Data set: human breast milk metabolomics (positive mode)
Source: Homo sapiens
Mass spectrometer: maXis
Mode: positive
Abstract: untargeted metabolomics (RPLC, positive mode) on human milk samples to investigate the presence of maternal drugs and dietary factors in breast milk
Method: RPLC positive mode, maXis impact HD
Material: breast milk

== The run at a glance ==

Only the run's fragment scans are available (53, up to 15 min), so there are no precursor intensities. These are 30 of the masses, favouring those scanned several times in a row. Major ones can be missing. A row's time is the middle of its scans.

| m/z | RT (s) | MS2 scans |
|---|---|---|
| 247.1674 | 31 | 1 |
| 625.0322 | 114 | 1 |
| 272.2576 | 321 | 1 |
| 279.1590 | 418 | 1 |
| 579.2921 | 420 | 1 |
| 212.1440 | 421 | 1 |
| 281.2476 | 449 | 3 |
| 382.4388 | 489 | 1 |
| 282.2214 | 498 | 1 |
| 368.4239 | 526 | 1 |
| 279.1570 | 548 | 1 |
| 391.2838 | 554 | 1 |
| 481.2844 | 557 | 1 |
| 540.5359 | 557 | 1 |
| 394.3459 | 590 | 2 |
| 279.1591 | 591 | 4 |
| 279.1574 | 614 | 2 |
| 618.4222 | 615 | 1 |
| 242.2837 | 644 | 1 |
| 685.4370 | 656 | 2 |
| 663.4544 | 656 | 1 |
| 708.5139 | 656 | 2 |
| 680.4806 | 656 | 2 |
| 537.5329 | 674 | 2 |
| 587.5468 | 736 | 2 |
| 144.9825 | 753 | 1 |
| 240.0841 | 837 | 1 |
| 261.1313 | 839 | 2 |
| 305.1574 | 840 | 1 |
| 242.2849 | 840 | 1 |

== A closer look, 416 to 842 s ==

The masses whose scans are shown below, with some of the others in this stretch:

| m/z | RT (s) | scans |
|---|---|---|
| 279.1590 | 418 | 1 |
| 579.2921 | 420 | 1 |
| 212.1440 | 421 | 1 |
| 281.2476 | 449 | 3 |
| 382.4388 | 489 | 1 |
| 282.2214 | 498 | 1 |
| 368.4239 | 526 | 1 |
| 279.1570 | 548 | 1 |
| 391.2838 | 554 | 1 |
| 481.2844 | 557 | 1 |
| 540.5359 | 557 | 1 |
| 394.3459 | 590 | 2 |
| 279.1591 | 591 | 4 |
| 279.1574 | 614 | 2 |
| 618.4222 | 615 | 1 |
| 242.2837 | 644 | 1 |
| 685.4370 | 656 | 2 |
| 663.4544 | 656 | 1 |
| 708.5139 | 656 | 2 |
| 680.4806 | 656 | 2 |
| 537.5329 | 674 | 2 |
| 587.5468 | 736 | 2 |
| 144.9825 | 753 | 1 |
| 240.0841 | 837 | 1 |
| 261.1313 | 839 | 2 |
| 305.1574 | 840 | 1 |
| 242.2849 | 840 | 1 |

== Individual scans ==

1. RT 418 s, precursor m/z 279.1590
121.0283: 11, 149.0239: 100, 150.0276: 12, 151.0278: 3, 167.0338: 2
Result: Likely formula C16H22O4 ([M+H]+, ion C16H23O4+). (p = 0.86). Likely class: Benzene and substituted derivatives.
Candidates for C16H22O4 [M+H]+, with the chance of each: Octyl hydrogen phthalate, CCCCCCCCOC(=O)c1ccccc1C(=O)O (0.34) | Dibutyl phthalate, CCCCOC(=O)c1ccccc1C(=O)OCCCC (0.08) | Diisobutyl phthalate, CC(C)COC(=O)c1ccccc1C(=O)OCC(C)C (0.08) | Butyl isobutyl phthalate, CCCCOC(=O)c1ccccc1C(=O)OCC(C)C (0.04) | something else (0.46)
Fragment ions: 121.0283: C7H5O2+ | 149.0239: C8H5O3+

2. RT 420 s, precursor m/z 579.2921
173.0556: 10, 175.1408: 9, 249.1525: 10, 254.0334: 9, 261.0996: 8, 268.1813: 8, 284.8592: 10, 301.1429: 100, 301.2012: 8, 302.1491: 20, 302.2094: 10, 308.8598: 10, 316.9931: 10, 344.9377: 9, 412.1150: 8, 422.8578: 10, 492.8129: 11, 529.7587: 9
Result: Elutes with scan 1, and together they fit one molecule, C16H22O4, as [M+H]+ there and [2M+Na]+ here. Tentatively Butyl isobutyl phthalate, CCCCOC(=O)c1ccccc1C(=O)OCC(C)C or a related isomer (C16H22O4, [2M+Na]+). (p = 0.51). Likely class: Benzene and substituted derivatives. Another ion of the same compound would help confirm this.
Fragment ions: 261.0996: C11H17O7+

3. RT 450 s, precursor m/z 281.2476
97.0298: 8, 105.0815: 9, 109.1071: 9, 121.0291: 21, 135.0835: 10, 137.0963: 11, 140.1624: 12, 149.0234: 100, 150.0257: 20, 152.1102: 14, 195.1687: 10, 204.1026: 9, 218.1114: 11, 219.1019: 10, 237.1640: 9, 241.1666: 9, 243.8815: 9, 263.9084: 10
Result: The ion is C18H33O2+. This scan alone may not settle the call. Much of the strong signal is not assigned to this ion.

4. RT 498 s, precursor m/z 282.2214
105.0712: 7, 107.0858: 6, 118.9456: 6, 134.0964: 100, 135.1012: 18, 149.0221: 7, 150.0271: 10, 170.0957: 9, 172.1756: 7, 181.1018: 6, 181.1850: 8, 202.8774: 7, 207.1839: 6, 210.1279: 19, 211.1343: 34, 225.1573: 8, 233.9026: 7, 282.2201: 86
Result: Likely formula C20H27N ([M+H]+, ion C20H28N+). (p = 0.88).
Candidates for C20H27N [M+H]+, with the chance of each: N-phenyl-4-(2,4,4-trimethylpentan-2-yl)aniline, CC(C)(C)CC(C)(C)c1ccc(Nc2ccccc2)cc1 (0.31) | DBDPA, CC(C)(C)c1ccc(Nc2ccc(C(C)(C)C)cc2)cc1 (0.12) | something else (0.57)
Fragment ions: 105.0712: C8H9+ | 107.0858: C8H11+ | 134.0964: C9H12N+ | 170.0957: C12H12N+ | 181.1018: C14H13+ | 210.1279: C15H16N+ loss of C5H12 | 282.2201: C20H28N+ precursor

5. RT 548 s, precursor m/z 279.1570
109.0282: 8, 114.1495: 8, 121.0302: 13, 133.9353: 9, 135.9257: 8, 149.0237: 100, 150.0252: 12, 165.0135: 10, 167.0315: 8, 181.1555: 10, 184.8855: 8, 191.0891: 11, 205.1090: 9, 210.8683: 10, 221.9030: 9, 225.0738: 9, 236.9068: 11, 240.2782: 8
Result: Likely formula C16H22O4 ([M+H]+, ion C16H23O4+). (p = 0.81). Likely class: Benzene and substituted derivatives. This scan alone may not settle the call.
Candidates for C16H22O4 [M+H]+, with the chance of each: Dibutyl phthalate, CCCCOC(=O)c1ccccc1C(=O)OCCCC (0.21) | something else (0.79)
Fragment ions: 109.0282: C6H5O2+ | 121.0302: C7H5O2+ | 149.0237: C8H5O3+

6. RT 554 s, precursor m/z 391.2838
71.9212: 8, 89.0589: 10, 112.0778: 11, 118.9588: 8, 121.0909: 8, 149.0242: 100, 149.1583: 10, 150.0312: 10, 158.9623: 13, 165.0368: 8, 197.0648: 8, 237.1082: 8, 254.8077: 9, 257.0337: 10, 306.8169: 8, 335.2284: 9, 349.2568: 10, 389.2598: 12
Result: Tentative composition C24H39O4+. (p = 0.86). Likely class: Benzene and substituted derivatives.
Candidates for C24H38O4 [M+H]+, with the chance of each: 2-O-(3-methylbutyl) 1-O-undecyl benzene-1,2-dicarboxylate, CCCCCCCCCCCOC(=O)c1ccccc1C(=O)OCCC(C)C (0.05) | 2-O-(2-methylbutyl) 1-O-undecyl benzene-1,2-dicarboxylate, CCCCCCCCCCCOC(=O)c1ccccc1C(=O)OCC(C)CC (0.03) | Di-n-2-propylpentylphthalate, CCCC(CCC)COC(=O)c1ccccc1C(=O)OCC(CCC)CCC (0.03) | something else (0.89)
Fragment ions: 149.0242: C8H5O3+

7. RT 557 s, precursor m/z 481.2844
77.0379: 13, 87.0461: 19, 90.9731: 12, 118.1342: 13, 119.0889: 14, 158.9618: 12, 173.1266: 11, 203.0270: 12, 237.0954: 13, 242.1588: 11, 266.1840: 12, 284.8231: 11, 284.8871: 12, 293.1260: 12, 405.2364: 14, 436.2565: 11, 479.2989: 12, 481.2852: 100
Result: Tentative composition C30H38N2NaO2+. Another ion of the same compound would help confirm this.

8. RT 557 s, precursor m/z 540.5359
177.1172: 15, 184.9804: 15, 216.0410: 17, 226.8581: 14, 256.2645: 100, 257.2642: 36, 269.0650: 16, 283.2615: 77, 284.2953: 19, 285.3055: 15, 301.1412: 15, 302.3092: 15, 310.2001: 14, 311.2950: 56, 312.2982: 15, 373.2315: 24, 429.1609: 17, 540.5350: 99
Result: Tentative composition C34H70NO3+. Much of the strong signal is not assigned to this ion.

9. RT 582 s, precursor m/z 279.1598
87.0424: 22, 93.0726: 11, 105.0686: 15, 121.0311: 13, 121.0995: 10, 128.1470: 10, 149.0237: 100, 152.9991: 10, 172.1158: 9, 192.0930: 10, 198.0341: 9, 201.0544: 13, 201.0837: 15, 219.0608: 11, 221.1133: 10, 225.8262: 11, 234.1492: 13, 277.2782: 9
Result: Tentative composition C16H23O4+.

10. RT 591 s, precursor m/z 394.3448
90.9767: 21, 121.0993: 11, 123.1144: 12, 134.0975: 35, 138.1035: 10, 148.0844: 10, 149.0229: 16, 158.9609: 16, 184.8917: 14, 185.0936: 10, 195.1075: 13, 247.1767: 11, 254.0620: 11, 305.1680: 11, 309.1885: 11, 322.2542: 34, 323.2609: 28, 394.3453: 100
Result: Tentative composition C28H44N+. This scan alone may not settle the call.

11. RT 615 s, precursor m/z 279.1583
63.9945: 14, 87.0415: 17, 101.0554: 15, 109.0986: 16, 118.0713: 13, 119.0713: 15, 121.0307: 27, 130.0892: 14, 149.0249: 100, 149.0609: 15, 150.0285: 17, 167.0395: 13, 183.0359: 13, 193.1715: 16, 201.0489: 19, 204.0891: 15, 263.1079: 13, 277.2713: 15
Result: Tentative composition C16H23O4+. Much of the strong signal is not assigned to this ion.

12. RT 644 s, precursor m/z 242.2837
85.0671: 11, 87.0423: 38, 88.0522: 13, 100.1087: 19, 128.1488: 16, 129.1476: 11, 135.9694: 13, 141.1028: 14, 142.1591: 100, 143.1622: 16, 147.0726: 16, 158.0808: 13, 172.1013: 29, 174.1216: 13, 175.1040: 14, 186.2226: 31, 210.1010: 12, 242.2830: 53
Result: Tentatively Tetrabutylammonium, CCCC[N+](CCCC)(CCCC)CCCC or a related isomer (C16H36N, [M]+). Much of the strong signal is not assigned to this ion.

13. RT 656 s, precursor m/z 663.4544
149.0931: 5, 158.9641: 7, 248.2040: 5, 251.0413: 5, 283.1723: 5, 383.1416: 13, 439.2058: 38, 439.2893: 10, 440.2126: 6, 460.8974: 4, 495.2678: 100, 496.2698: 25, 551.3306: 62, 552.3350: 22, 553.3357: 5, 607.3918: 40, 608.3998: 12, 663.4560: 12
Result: Level 3: C42H63O4P | [M+H]+ | Tris(2,4-di-tert-butylphenyl)phosphate or isomer | CC(C)(C)c1ccc(OP(=O)(Oc2ccc(C(C)(C)C)cc2C(C)(C)C)Oc2ccc(C(C)(C)C)cc2C(C)(C)C)c(C(C)(C)C)c1. Class: Organic acids and derivatives > Organic phosphoric acids and derivatives.
Fragment ions: 383.1416: C22H24O4P+ | 439.2058: C26H32O4P+ | 495.2678: C30H40O4P+ | 551.3306: C34H48O4P+ | 607.3918: C38H56O4P+ loss of C4H8 | 663.4560: C42H64O4P+ precursor

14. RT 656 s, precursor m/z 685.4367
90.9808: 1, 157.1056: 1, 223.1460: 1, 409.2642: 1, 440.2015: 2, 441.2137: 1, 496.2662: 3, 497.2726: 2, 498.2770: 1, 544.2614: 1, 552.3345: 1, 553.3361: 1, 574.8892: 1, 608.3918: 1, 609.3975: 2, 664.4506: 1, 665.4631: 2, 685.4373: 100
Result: Elutes with scan 13, and together they fit one molecule, C42H63O4P, as [M+H]+ there and [M+Na]+ here. That would make the ion C42H63NaO4P+.

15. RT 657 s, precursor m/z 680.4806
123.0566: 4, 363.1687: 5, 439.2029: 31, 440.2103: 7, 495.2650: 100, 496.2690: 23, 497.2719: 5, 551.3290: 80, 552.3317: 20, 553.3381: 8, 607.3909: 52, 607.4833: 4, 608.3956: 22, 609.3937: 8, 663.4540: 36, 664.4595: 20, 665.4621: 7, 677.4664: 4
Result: Comes out with scan 13, and the two masses fit one molecule, C42H63O4P, as [M+H]+ there and [M+NH4]+ here. Likely Tris(2,4-di-tert-butylphenyl)phosphate, CC(C)(C)c1ccc(OP(=O)(Oc2ccc(C(C)(C)C)cc2C(C)(C)C)Oc2ccc(C(C)(C)C)cc2C(C)(C)C)c(C(C)(C)C)c1 (C42H63O4P, [M+NH4]+). (p = 0.78). Likely class: Organic phosphoric acids and derivatives.
Candidates for C42H63O4P [M+NH4]+, with the chance of each: Tris(2,4-di-tert-butylphenyl)phosphate, CC(C)(C)c1ccc(OP(=O)(Oc2ccc(C(C)(C)C)cc2C(C)(C)C)Oc2ccc(C(C)(C)C)cc2C(C)(C)C)c(C(C)(C)C)c1 (0.78) | something else (0.22)
Fragment ions: 439.2029: C26H32O4P+ | 495.2650: C30H40O4P+ | 551.3290: C34H48O4P+ | 607.3909: C38H56O4P+ loss of C4H11N | 663.4540: C42H64O4P+ loss of NH3

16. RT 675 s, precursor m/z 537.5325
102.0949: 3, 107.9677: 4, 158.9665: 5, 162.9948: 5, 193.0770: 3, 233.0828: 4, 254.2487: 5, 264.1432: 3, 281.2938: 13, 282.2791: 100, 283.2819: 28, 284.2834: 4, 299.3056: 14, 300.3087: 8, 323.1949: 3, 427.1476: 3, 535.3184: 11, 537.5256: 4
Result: Tentatively N-[2-(hexadecanoylamino)ethyl]hexadecanamide, CCCCCCCCCCCCCCCC(=O)NCCNC(=O)CCCCCCCCCCCCCCC or a related isomer (C34H68N2O2, [M+H]+). This scan alone may not settle the call. (p = 0.70).
Fragment ions: 254.2487: C16H32NO+ | 281.2938: C18H37N2+ | 282.2791: C18H36NO+ | 299.3056: C18H39N2O+

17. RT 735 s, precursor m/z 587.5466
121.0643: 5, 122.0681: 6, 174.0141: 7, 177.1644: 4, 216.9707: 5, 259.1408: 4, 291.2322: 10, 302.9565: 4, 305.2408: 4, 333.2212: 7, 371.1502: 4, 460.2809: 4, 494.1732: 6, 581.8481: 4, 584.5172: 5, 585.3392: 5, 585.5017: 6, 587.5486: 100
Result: The ion is C36H72N2NaO2+. Another ion of the same compound would help confirm this.

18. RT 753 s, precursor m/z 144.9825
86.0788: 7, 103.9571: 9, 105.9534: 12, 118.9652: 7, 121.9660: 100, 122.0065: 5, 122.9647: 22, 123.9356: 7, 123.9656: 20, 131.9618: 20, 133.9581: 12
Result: Likely inorganic or metal-containing ion. (p = 0.80)

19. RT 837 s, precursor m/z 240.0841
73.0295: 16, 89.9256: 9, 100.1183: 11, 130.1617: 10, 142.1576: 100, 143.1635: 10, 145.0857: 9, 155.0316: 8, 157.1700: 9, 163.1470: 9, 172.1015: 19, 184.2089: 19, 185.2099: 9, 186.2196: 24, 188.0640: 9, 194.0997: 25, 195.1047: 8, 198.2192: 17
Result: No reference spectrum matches. No formula scored well. By mass alone: 73.0295 C3H5O2+.

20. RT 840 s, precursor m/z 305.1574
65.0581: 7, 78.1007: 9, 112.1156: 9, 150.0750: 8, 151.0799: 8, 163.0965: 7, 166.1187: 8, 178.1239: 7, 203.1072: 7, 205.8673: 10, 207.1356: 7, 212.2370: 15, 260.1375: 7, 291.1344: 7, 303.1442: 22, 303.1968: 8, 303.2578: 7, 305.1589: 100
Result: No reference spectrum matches. No formula scored well. Losses from the precursor: CH3NO to 260.1375.

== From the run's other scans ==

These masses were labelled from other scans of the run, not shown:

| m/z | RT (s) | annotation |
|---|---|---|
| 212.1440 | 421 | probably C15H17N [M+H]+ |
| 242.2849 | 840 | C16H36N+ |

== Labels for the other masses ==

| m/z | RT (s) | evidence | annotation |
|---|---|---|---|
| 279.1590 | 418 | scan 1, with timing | probably [M+H]+ of the molecule that gives 579.2921 (tentatively Butyl isobutyl phthalate or an isomer), usually a lab contaminant |
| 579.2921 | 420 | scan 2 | tentatively Butyl isobutyl phthalate or an isomer, C16H22O4 [2M+Na]+, usually a lab contaminant |
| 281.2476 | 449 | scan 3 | probably C18H33O2+ (the spectrum may be mixed) |
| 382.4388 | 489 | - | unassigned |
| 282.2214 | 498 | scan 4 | probably C20H27N [M+H]+ |
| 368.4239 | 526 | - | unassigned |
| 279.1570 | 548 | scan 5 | probably C16H22O4 [M+H]+ |
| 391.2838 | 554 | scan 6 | tentatively C24H39O4+ |
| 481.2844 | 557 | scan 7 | tentatively C30H38N2NaO2+ |
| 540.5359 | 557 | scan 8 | tentatively C34H70NO3+ (the spectrum may be mixed) |
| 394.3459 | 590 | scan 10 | tentatively C28H44N+ |
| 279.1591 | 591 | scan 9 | tentatively C16H23O4+ |
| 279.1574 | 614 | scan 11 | tentatively C16H23O4+ (the spectrum may be mixed) |
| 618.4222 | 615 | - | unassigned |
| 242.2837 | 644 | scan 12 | tentatively Tetrabutylammonium or an isomer, C16H36N [M]+ (the spectrum may be mixed), usually a lab contaminant |
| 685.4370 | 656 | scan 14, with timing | probably [M+Na]+ of the molecule that gives 680.4806 (likely Tris(2,4-di-tert-butylphenyl)phosphate), usually a lab contaminant |
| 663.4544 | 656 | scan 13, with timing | probably [M+H]+ of the molecule that gives 680.4806 (likely Tris(2,4-di-tert-butylphenyl)phosphate), usually a lab contaminant |
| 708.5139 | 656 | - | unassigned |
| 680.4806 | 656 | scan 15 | likely Tris(2,4-di-tert-butylphenyl)phosphate, C42H63O4P [M+NH4]+, usually a lab contaminant |
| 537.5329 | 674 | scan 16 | tentatively N-[2-(hexadecanoylamino)ethyl]hexadecanamide or an isomer, C34H68N2O2 [M+H]+, usually a lab contaminant |
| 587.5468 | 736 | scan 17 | probably C36H72N2NaO2+ |
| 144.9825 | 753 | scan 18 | probably an inorganic or metal-containing ion |
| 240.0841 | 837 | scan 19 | unassigned |
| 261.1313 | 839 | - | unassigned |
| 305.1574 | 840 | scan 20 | unassigned |

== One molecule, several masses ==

- At 420 s, 2 masses probably come from one molecule, tentatively Butyl isobutyl phthalate or an isomer (C16H22O4), usually a lab contaminant: 579.2921 [2M+Na]+ and 279.1590 [M+H]+.
- At 656 s, 3 masses probably come from one molecule, likely Tris(2,4-di-tert-butylphenyl)phosphate (C42H63O4P), usually a lab contaminant: 680.4806 [M+NH4]+, 663.4544 [M+H]+ and 685.4370 [M+Na]+.